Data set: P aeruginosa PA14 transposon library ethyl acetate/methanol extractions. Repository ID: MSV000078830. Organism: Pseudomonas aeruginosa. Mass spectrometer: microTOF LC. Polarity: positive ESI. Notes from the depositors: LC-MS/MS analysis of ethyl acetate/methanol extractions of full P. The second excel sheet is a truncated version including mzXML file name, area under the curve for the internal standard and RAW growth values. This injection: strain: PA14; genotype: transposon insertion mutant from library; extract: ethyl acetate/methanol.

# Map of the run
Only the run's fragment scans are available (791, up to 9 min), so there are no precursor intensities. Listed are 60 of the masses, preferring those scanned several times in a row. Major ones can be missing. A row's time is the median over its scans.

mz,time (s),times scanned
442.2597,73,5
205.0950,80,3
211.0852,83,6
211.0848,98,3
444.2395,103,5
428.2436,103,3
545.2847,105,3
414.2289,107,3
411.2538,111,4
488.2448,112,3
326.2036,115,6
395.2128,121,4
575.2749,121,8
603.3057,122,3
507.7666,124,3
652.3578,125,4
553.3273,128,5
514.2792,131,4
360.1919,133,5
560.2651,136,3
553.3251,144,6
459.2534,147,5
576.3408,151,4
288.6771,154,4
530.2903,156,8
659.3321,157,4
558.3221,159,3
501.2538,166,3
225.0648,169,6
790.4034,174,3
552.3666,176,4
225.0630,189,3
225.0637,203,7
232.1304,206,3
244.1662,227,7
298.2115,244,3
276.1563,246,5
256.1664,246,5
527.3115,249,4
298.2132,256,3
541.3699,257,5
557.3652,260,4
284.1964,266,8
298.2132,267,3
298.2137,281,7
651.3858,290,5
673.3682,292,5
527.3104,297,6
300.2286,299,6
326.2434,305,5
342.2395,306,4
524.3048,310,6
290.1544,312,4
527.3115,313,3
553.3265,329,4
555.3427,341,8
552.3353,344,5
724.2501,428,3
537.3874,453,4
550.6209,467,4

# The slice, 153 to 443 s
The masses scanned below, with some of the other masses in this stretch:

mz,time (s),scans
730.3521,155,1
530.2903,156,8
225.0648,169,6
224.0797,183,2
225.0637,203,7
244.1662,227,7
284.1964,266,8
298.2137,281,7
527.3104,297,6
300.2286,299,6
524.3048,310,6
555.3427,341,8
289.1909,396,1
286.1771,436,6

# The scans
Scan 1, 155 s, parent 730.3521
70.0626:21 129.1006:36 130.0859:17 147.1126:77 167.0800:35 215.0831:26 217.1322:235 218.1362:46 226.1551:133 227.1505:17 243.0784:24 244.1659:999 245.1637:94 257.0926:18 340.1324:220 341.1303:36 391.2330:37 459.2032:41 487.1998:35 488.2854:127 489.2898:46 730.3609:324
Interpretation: Likely formula C35H51N7O8S ([M+H]+, ion C35H52N7O8S+). Estimated probability 0.96.
Fragment ions:
730.3609 precursor
245.1637 C15H21N2O+
244.1659 C11H22N3O3+
226.1551 C11H20N3O2+
217.1322 C13H17N2O+
147.1126 C6H15N2O2+
Candidates for C35H51N7O8S [M+H]+, with the chance of each:
CSCCC(NC(=O)C1CCC(=O)N1)C(=O)N1CCCC1C(=O)NC(Cc1ccccc1)C(=O)N1CCCC1C(=O)NC(CCCCN)C(=O)O (in silico), p=0.23
other, p=0.77

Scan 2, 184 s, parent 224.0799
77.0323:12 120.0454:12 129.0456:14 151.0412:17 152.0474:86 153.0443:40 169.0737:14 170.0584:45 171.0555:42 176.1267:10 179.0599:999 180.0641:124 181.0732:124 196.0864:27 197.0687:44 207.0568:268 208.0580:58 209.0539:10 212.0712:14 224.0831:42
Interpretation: phenazine-1-carboxamide, NC(=O)c1cccc2nc3ccccc3nc12; C13H9N3O, [M+H]+. No standard was run. Estimated probability 0.94. Class: Diazanaphthalenes.
Fragment ions:
224.0831 precursor
207.0568 C13H7N2O+ (loss of NH3)
197.0687 C12H9N2O+ (loss of HCN)
179.0599 C12H7N2+ (loss of CH3NO)
171.0555 C10H7N2O+ (loss of C3H3N)
170.0584 C11H8NO+ (loss of C2H2N2)
Candidates for C13H9N3O [M+H]+, with the chance of each:
phenazine-1-carboxamide, NC(=O)c1cccc2nc3ccccc3nc12, p=0.94
other, p=0.06

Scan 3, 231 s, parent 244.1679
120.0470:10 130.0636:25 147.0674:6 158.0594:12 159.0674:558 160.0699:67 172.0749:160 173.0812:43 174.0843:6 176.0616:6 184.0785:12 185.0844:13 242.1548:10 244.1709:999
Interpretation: HHQ, CCCCCCCc1cc(=O)c2ccccc2[nH]1; C16H21NO, [M+H]+. No standard was run. Estimated probability 1.00. Class: Quinolines and derivatives.
Fragment ions:
244.1709 precursor
172.0749 C11H10NO+ (*CCc1cc(=O)c2ccccc2[nH]1)
130.0636 C9H8N+
Candidates for C16H21NO [M+H]+, with the chance of each:
HHQ, CCCCCCCc1cc(=O)c2ccccc2[nH]1, p=1.00
other, p=0.00

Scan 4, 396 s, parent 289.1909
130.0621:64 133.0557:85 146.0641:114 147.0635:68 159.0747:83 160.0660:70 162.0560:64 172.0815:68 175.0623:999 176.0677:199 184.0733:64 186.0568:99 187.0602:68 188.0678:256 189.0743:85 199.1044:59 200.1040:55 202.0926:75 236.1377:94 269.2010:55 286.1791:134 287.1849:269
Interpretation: The ion is C17H25N2O2+. Estimated probability 0.94.
Fragment ions:
162.0560 C9H8NO2+

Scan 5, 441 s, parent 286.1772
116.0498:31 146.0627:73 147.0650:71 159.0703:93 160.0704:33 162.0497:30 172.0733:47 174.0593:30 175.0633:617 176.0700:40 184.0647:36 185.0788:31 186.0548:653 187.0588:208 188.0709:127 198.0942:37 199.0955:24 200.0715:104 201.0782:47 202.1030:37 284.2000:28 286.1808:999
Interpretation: Likely formula C18H23NO2 ([M+H]+, ion C18H24NO2+). Estimated probability 0.92. Class: Quinolines and derivatives.
Fragment ions:
286.1808 precursor
200.0715 C12H10NO2+ (loss of C6H14)
188.0709 C11H10NO2+ (loss of C7H14)
186.0548 C11H8NO2+
176.0700 C10H10NO2+
116.0498 C8H6N+
Candidates for C18H23NO2 [M+H]+, with the chance of each:
1-hydroxy-2-(non-1-en-1-yl)quinolin-4-one, CCCCCCCC=Cc1cc(=O)c2ccccc2n1O, p=0.31
CCCCCCCC=Cc1[nH]c2ccccc2c(=O)c1O (in silico), p=0.12
other, p=0.57

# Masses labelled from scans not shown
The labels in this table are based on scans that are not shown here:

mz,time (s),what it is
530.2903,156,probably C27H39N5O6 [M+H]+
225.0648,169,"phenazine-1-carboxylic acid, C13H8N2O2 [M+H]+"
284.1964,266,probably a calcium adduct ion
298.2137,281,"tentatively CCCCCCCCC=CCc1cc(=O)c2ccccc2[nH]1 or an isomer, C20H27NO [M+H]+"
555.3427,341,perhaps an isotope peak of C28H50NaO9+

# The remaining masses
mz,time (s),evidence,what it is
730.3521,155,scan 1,probably C35H51N7O8S [M+H]+
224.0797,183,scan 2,"phenazine-1-carboxamide, C13H9N3O [M+H]+"
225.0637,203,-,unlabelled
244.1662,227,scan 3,"HHQ, C16H21NO [M+H]+"
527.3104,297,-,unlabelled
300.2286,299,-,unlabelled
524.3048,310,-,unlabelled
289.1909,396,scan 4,C17H25N2O2+
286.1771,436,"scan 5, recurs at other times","probably C18H23NO2 [M+H]+ (perhaps background, or a peak's tail)"